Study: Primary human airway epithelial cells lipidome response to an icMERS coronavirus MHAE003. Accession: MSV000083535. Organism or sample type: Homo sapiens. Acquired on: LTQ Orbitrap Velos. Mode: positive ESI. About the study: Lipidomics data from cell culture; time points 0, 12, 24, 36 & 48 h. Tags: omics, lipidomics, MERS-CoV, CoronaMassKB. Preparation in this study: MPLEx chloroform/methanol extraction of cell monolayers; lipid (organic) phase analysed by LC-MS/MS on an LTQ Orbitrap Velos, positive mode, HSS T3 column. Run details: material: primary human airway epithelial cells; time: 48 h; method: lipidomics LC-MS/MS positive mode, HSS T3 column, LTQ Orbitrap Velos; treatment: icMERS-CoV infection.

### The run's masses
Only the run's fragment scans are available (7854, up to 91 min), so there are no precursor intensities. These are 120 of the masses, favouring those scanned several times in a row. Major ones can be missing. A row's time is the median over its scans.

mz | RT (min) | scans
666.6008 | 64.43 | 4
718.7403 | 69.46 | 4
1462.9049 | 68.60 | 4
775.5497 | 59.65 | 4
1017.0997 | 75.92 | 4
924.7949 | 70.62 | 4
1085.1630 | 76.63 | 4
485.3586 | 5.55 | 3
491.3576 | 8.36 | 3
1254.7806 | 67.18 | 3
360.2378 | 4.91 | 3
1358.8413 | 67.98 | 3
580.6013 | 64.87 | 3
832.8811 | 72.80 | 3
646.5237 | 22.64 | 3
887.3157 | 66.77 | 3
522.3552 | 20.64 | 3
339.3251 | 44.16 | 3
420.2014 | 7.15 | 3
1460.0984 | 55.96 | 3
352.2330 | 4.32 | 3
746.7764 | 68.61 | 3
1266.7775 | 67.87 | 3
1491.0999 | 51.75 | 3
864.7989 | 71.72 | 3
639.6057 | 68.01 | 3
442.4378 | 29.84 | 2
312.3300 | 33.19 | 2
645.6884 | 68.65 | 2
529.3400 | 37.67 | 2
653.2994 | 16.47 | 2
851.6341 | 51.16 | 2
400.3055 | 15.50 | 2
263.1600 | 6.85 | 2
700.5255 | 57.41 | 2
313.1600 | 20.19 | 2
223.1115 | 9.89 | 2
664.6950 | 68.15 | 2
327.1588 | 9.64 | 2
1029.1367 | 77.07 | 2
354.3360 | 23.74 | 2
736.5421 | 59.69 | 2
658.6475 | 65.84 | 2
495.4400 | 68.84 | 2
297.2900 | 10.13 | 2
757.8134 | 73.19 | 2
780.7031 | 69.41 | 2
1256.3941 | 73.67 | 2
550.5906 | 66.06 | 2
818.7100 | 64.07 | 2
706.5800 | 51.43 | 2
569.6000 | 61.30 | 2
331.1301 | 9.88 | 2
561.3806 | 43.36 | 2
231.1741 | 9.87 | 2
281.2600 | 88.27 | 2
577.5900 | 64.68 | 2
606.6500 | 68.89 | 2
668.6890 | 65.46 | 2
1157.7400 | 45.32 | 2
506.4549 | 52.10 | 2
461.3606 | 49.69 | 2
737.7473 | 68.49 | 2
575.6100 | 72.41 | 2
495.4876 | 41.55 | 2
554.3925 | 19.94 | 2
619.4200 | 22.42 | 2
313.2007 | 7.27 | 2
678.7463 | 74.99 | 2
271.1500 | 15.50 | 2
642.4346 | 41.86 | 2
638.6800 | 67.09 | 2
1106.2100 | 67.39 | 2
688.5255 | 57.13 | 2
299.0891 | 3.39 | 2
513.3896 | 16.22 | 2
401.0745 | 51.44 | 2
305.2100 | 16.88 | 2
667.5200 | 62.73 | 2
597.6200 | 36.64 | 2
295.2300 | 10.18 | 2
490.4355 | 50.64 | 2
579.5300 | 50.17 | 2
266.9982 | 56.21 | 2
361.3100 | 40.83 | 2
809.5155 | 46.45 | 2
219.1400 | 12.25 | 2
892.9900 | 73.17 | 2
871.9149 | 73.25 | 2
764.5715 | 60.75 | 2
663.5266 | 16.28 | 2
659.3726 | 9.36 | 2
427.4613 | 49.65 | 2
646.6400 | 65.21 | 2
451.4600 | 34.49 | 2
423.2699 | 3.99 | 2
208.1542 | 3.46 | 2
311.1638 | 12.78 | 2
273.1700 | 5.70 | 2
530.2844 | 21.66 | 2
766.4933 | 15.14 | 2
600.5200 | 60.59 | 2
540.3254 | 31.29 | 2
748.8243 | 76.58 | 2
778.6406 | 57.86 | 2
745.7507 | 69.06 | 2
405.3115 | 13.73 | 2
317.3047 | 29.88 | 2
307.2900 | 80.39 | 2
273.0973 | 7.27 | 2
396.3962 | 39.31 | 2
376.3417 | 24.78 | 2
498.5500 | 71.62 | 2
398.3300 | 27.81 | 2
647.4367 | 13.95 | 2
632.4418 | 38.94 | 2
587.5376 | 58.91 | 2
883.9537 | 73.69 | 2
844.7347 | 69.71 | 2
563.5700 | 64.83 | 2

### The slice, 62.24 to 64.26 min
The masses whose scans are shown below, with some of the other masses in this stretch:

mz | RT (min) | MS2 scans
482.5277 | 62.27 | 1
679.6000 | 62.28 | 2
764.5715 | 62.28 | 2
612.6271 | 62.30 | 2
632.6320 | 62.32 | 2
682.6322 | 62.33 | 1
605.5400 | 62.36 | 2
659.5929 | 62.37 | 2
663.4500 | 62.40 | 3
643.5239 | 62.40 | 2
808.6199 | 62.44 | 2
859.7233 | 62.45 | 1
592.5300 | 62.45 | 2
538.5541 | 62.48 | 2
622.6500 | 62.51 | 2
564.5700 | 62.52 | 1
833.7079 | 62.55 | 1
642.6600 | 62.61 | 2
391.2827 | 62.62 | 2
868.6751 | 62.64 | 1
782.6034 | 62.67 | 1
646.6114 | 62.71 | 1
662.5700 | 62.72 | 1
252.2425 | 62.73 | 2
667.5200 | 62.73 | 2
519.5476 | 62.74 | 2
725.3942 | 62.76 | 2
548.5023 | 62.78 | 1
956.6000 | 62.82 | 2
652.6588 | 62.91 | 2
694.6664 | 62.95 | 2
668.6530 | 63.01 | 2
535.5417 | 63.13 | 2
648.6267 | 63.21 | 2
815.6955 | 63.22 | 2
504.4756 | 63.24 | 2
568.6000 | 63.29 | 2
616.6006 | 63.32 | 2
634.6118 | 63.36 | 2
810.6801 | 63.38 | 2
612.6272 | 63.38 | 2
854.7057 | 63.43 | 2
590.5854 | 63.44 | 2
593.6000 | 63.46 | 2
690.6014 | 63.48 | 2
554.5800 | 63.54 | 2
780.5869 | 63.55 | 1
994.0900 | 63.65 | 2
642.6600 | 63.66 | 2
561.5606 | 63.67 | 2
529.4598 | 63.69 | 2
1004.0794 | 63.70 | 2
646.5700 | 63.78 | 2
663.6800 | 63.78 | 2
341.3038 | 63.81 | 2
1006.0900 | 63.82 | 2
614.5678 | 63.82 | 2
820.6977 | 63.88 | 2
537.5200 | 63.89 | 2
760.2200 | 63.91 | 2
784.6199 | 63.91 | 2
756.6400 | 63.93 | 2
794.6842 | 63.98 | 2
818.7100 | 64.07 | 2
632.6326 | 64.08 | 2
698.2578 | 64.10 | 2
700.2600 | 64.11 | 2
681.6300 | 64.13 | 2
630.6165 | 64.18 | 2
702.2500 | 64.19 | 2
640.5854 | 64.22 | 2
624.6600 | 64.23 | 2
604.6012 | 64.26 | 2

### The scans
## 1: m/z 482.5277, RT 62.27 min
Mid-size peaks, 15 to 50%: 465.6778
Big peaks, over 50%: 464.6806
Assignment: Composition C32H68NO+; not identified further. A better scan would help confirm this.

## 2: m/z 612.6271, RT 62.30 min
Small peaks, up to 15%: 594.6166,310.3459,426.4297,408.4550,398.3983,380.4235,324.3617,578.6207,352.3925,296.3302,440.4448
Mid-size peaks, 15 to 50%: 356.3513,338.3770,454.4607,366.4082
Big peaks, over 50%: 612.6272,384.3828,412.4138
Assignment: Ion formula probably C39H82NO3+. Estimated probability 0.77.
Assigned peaks: 296.3302 = C20H42N+ | 310.3459 = C21H44N+ | 324.3617 = C22H46N+ | 338.3770 = C23H48N+ | 352.3925 = C24H50N+ | 356.3513 = C22H46NO2+ | 366.4082 = C25H52N+ | 380.4235 = C26H54N+ | 384.3828 = C24H50NO2+ | 398.3983 = C25H52NO2+ | 408.4550 = C28H58N+ | 412.4138 = C26H54NO2+ | 426.4297 = C27H56NO2+ (loss of C12H26O) | 440.4448 = C28H58NO2+ (loss of C11H24O) | 454.4607 = C29H60NO2+ (loss of C10H22O) | 594.6166 = C39H80NO2+ (loss of H2O) | 612.6272 = C39H82NO3+ precursor

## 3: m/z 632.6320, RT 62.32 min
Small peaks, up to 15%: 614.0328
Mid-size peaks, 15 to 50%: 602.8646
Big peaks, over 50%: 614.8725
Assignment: Composition C42H82NO2+; not identified further. A better scan would help confirm this. Some main peaks are unassigned, so the spectrum may be mixed.

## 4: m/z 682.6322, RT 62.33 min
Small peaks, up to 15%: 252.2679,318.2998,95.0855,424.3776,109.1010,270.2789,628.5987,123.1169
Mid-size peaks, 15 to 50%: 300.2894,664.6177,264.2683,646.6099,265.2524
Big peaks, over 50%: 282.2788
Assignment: A weak lead: Cer 42:1;O4, C42H83NO5, [M+H]+. Estimated probability 0.55.
Assigned peaks: 95.0855 = C7H11+ | 109.1010 = C8H13+ | 252.2679 = C17H34N+ | 264.2683 = C18H34N+ | 265.2524 = C18H33O+ | 270.2789 = C17H36NO+ | 282.2788 = C18H36NO+ | 300.2894 = C18H38NO2+ | 318.2998 = C18H40NO3+ | 424.3776 = C26H50NO3+ | 646.6099 = C42H80NO3+ (loss of 2 H2O)

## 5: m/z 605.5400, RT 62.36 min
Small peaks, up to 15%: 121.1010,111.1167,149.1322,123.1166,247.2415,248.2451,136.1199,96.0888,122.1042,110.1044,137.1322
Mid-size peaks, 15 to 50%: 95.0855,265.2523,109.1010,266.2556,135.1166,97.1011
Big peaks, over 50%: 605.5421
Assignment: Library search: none. Candidate ion formulas, none certain: C39H74O2P+ 0.81. The first would be C39H73O2P as [M+H]+. Small ions: 149.1322 C11H17+, 137.1322 C10H17+, 135.1166 C10H15+, 123.1166 C9H15+, 121.1010 C9H13+, 111.1167 C8H15+, 109.1010 C8H13+, 97.1011 C7H13+, 95.0855 C7H11+.

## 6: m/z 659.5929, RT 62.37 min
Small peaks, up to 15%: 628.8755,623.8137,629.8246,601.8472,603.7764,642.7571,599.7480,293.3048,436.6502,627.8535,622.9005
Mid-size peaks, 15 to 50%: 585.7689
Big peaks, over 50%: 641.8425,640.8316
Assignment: Composition C43H79O4+; not identified further. A better scan would help confirm this. Some main peaks are unassigned, so the spectrum may be mixed.

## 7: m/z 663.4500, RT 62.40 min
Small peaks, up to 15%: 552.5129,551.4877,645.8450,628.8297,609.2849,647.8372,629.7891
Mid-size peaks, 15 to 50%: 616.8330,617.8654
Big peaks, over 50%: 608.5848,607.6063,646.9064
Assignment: Ion formula probably C42H64O4P+. A better scan would help confirm this. Some main peaks are unassigned, so the spectrum may be mixed.

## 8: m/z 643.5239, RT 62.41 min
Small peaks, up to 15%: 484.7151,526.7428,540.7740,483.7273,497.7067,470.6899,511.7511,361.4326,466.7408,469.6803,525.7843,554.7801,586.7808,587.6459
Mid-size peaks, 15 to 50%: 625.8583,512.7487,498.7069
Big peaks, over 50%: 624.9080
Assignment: Composition C39H72NaO5+; not identified further. A better scan would help confirm this.

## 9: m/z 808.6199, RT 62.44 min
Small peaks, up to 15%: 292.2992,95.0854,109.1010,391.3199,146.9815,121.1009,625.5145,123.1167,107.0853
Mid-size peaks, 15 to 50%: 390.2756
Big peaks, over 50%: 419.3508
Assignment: Ion formula probably C47H87NO7P+. Estimated probability 0.83. Class: Glycerophospholipids.
Assigned peaks: 95.0854 = C7H11+ | 109.1010 = C8H13+ | 292.2992 = C20H38N+ | 390.2756 = C20H41NO4P+ | 391.3199 = C25H43O3+ | 419.3508 = C27H47O3+

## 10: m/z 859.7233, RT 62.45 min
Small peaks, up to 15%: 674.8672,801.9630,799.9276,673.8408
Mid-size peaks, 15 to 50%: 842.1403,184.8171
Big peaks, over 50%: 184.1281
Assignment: Ion formula probably C49H100N2O7P+. A better scan would help confirm this. Some main peaks are unassigned, so the spectrum may be mixed.

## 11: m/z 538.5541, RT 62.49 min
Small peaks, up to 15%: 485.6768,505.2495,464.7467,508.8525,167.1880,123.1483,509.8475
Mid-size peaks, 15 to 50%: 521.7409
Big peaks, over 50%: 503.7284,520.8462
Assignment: Composition C35H72NO2+; not identified further. A better scan would help confirm this.

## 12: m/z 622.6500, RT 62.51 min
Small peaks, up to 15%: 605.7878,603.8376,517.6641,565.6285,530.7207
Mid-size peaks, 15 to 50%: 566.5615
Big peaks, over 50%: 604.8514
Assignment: Reads as inorganic or metal-containing ion. A better scan would help confirm this. Estimated probability 0.78.

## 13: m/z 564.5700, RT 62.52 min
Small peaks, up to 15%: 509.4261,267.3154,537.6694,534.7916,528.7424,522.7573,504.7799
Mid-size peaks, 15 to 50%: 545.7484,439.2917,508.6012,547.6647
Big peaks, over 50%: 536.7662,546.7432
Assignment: Composition C37H74NO2+; not identified further. A better scan would help confirm this. Some main peaks are unassigned, so the spectrum may be mixed.

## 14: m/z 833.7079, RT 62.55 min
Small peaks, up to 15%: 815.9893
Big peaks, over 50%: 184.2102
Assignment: Ion formula probably C47H98N2O7P+. A better scan would help confirm this. Some main peaks are unassigned, so the spectrum may be mixed.

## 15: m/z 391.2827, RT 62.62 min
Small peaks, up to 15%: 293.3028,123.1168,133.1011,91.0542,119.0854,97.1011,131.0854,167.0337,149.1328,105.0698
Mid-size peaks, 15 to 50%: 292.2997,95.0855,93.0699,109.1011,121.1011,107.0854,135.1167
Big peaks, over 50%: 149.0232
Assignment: Likely formula C24H38O4 ([M+H]+, ion C24H39O4+). Estimated probability 0.75.
Assigned peaks: 91.0542 = C7H7+ | 93.0699 = C7H9+ | 95.0855 = C7H11+ | 97.1011 = C7H13+ | 105.0698 = C8H9+ | 107.0854 = C8H11+ | 109.1011 = C8H13+ | 119.0854 = C9H11+ | 121.1011 = C9H13+ | 123.1168 = C9H15+ | 131.0854 = C10H11+ | 133.1011 = C10H13+ | 135.1167 = C10H15+ | 149.0232 = C8H5O3+ | 149.1328 = C11H17+ | 167.0337 = C8H7O4+

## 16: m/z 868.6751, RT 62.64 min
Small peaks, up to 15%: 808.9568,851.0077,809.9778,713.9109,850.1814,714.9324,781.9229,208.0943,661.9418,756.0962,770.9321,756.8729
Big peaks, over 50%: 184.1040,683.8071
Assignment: Ion formula probably C50H95NO8P+. A better scan would help confirm this.

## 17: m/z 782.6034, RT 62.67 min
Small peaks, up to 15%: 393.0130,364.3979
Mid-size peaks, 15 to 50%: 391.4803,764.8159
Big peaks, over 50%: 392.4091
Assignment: Ion formula probably C45H85NO7P+. Some main peaks are unassigned, so the spectrum may be mixed.

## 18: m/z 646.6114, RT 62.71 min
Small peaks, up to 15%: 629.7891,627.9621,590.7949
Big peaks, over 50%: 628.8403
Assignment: Composition C42H80NO3+; not identified further. A better scan would help confirm this.

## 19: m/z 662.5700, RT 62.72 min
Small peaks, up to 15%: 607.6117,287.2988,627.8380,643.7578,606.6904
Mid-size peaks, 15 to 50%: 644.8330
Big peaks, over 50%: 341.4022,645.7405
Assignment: Composition C41H76NO5+; not identified further. A better scan would help confirm this. Some main peaks are unassigned, so the spectrum may be mixed.

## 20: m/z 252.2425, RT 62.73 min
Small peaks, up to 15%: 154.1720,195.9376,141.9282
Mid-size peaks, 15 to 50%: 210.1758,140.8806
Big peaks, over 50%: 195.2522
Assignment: Composition C15H30N3+; not identified further. A better scan would help confirm this. Some main peaks are unassigned, so the spectrum may be mixed.

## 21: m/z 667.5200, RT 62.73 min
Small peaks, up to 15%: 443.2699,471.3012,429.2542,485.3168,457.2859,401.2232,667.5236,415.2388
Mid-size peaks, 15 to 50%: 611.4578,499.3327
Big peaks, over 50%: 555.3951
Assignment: Ion formula probably C43H72O3P+. Estimated probability 0.51.
Assigned peaks: 401.2232 = C24H34O3P+ | 429.2542 = C26H38O3P+ | 443.2699 = C27H40O3P+ | 457.2859 = C28H42O3P+ | 471.3012 = C29H44O3P+ (loss of C14H28) | 485.3168 = C30H46O3P+ (loss of C13H26) | 499.3327 = C31H48O3P+ (loss of C12H24) | 555.3951 = C35H56O3P+ (loss of C8H16) | 611.4578 = C39H64O3P+ (loss of C4H8) | 667.5236 = C43H72O3P+ precursor

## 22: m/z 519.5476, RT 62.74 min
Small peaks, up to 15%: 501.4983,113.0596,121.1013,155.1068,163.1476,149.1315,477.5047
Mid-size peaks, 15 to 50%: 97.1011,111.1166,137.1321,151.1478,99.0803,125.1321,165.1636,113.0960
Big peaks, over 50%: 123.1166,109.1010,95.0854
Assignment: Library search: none. Candidate ion formulas, none certain: C36H71O+ 0.69. The first would be C36H70O as [M+H]+. Assuming C36H71O+: peaks explained: 477.5047 C33H65O+, 165.1636 C12H21+, 163.1476 C12H19+, 151.1478 C11H19+, 149.1315 C11H17+, 137.1321 C10H17+, 125.1321 C9H17+, 123.1166 C9H15+, 121.1013 C9H13+, 113.0960 C7H13O+, 111.1166 C8H15+, 109.1010 C8H13+, 99.0803 C6H11O+, 97.1011 C7H13+, 95.0854 C7H11+.

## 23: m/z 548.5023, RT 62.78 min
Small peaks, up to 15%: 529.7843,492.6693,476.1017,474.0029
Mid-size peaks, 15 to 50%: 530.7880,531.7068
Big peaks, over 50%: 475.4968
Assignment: Ion formula probably C35H66NO3+. A better scan would help confirm this.

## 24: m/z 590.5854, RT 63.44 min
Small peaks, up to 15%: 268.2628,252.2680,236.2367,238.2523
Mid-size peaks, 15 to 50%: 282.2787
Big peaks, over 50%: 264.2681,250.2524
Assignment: Lipid: Cer 39:1;O2 (C39H77NO3, [M+H-H2O]+). Only the total of carbons and double bonds is known.
Assigned peaks: 236.2367 = C16H30N+ | 238.2523 = C16H32N+ | 250.2524 = C17H32N+ | 252.2680 = C17H34N+ | 264.2681 = C18H34N+ | 268.2628 = C17H34NO+ | 282.2787 = C18H36NO+

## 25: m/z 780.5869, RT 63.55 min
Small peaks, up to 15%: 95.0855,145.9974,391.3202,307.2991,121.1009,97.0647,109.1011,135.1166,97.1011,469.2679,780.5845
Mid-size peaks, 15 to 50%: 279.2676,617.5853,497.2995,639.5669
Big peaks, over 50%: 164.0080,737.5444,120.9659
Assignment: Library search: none. Formula: undetermined. Precursor loses C2H8NO4P to 639.5669. Small ions: 135.1166 C10H15+, 121.1009 C9H13+, 109.1011 C8H13+, 97.1011 C7H13+, 95.0855 C7H11+.

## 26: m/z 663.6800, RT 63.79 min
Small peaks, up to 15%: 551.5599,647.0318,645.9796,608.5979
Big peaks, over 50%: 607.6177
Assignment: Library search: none. Candidate ion formulas, none certain: C48H87+ 0.38. Precursor loses C4H8 to 607.6177.

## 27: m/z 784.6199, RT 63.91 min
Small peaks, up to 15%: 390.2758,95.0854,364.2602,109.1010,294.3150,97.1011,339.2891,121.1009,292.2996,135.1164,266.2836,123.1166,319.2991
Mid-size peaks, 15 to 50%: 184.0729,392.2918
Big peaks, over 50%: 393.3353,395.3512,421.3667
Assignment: Composition C45H87NO7P+; not identified further. Estimated probability 1.00. Class: Glycerophospholipids.
Assigned peaks: 95.0854 = C7H11+ | 97.1011 = C7H13+ | 109.1010 = C8H13+ | 121.1009 = C9H13+ | 123.1166 = C9H15+ | 135.1164 = C10H15+ | 184.0729 = C5H15NO4P+ | 266.2836 = C18H36N+ | 292.2996 = C20H38N+ | 294.3150 = C20H40N+ | 339.2891 = C21H39O3+ | 364.2602 = C18H39NO4P+ | 390.2758 = C20H41NO4P+ | 393.3353 = C25H45O3+ | 395.3512 = C25H47O3+ | 421.3667 = C27H49O3+

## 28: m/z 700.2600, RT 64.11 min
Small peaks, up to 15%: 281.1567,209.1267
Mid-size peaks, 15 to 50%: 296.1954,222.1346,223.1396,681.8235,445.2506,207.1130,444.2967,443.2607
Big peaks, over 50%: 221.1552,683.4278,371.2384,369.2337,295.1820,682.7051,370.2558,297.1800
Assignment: Reads as siloxane background ion. A better scan would help confirm this. Estimated probability 0.93.

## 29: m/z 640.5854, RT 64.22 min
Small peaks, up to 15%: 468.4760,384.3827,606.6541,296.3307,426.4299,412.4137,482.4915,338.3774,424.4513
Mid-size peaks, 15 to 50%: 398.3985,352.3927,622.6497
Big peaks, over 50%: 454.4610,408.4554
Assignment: Composition C39H78NO5+; not identified further. Estimated probability 0.99.
Assigned peaks: 296.3307 = C20H42N+ | 352.3927 = C24H50N+ | 384.3827 = C24H50NO2+ | 398.3985 = C25H52NO2+ | 408.4554 = C28H58N+ | 412.4137 = C26H54NO2+ | 426.4299 = C27H56NO2+ | 454.4610 = C29H60NO2+ (loss of C10H18O3) | 468.4760 = C30H62NO2+ (loss of C9H16O3) | 482.4915 = C31H64NO2+ (loss of C8H14O3)

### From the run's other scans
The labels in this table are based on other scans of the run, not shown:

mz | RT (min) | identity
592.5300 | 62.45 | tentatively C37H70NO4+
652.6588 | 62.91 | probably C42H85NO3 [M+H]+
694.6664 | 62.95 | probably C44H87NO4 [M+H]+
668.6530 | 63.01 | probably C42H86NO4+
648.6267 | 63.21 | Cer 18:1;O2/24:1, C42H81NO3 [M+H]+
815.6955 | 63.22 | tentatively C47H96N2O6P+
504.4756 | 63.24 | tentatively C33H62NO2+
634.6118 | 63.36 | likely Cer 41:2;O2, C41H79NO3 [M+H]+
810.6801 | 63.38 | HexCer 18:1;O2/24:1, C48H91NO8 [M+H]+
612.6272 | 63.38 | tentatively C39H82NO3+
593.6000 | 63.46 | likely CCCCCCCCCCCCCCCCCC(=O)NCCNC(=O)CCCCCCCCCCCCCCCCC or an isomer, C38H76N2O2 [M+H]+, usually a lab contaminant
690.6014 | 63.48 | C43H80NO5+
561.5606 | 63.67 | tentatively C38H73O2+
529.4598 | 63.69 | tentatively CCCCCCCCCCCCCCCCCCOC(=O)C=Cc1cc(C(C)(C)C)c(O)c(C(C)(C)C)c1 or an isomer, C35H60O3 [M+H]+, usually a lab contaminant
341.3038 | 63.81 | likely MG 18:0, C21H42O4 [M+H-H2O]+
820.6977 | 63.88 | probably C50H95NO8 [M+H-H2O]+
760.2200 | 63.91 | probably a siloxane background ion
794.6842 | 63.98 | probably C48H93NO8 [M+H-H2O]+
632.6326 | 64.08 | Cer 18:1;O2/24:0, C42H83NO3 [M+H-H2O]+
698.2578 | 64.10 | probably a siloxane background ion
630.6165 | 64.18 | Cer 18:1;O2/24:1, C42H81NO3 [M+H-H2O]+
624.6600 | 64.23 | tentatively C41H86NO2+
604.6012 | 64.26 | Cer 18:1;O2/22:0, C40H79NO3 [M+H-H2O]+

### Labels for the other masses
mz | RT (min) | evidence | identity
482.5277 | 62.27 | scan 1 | probably C32H68NO+
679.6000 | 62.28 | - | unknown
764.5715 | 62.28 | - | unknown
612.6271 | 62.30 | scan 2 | tentatively C39H82NO3+
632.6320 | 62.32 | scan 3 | probably C42H82NO2+ (the spectrum may be mixed)
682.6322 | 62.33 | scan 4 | tentatively Cer 42:1;O4, C42H83NO5 [M+H]+
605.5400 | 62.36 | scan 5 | unknown
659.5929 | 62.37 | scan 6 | probably C43H79O4+ (the spectrum may be mixed)
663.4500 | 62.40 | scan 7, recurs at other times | tentatively C42H64O4P+ (the spectrum may be mixed) (perhaps background, or a peak's tail)
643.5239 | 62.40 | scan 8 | probably C39H72NaO5+
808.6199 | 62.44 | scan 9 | tentatively C47H87NO7P+
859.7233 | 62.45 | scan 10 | tentatively C49H100N2O7P+ (the spectrum may be mixed)
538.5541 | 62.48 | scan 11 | probably C35H72NO2+
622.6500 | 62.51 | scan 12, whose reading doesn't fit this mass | unknown
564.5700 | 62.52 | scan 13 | probably C37H74NO2+ (the spectrum may be mixed)
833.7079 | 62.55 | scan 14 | tentatively C47H98N2O7P+ (the spectrum may be mixed)
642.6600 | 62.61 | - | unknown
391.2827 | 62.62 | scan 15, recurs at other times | probably C24H38O4 [M+H]+ (perhaps background, or a peak's tail)
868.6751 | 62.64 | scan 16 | tentatively C50H95NO8P+
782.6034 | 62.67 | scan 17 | tentatively C45H85NO7P+ (the spectrum may be mixed)
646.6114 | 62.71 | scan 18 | probably C42H80NO3+
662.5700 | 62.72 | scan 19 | probably C41H76NO5+ (the spectrum may be mixed)
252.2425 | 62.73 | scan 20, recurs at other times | probably C15H30N3+ (the spectrum may be mixed) (perhaps background, or a peak's tail)
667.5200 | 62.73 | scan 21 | tentatively C43H72O3P+
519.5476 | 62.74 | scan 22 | unknown
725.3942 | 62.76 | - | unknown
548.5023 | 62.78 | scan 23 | tentatively C35H66NO3+
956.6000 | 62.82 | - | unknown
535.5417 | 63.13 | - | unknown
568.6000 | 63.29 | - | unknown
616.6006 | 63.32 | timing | probably [M+H-H2O]+ of the molecule that gives 634.6118 (likely Cer 41:2;O2)
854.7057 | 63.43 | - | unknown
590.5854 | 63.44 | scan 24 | Cer 39:1;O2, C39H77NO3 [M+H-H2O]+
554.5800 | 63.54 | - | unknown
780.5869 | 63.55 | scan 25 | unknown
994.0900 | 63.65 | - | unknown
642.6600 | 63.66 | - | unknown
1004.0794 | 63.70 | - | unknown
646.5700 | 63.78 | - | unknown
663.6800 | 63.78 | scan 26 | unknown
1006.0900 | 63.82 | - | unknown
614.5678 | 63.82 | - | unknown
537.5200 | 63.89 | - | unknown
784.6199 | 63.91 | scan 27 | C45H87NO7P+
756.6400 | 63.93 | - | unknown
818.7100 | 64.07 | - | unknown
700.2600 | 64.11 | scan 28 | probably a siloxane background ion
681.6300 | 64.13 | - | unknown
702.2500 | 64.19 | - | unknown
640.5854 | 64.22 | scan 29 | C39H78NO5+

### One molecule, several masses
- At 63.36 min, 2 masses probably come from one molecule, likely Cer 41:2;O2 (C41H79NO3): 634.6118 [M+H]+ and 616.6006 [M+H-H2O]+.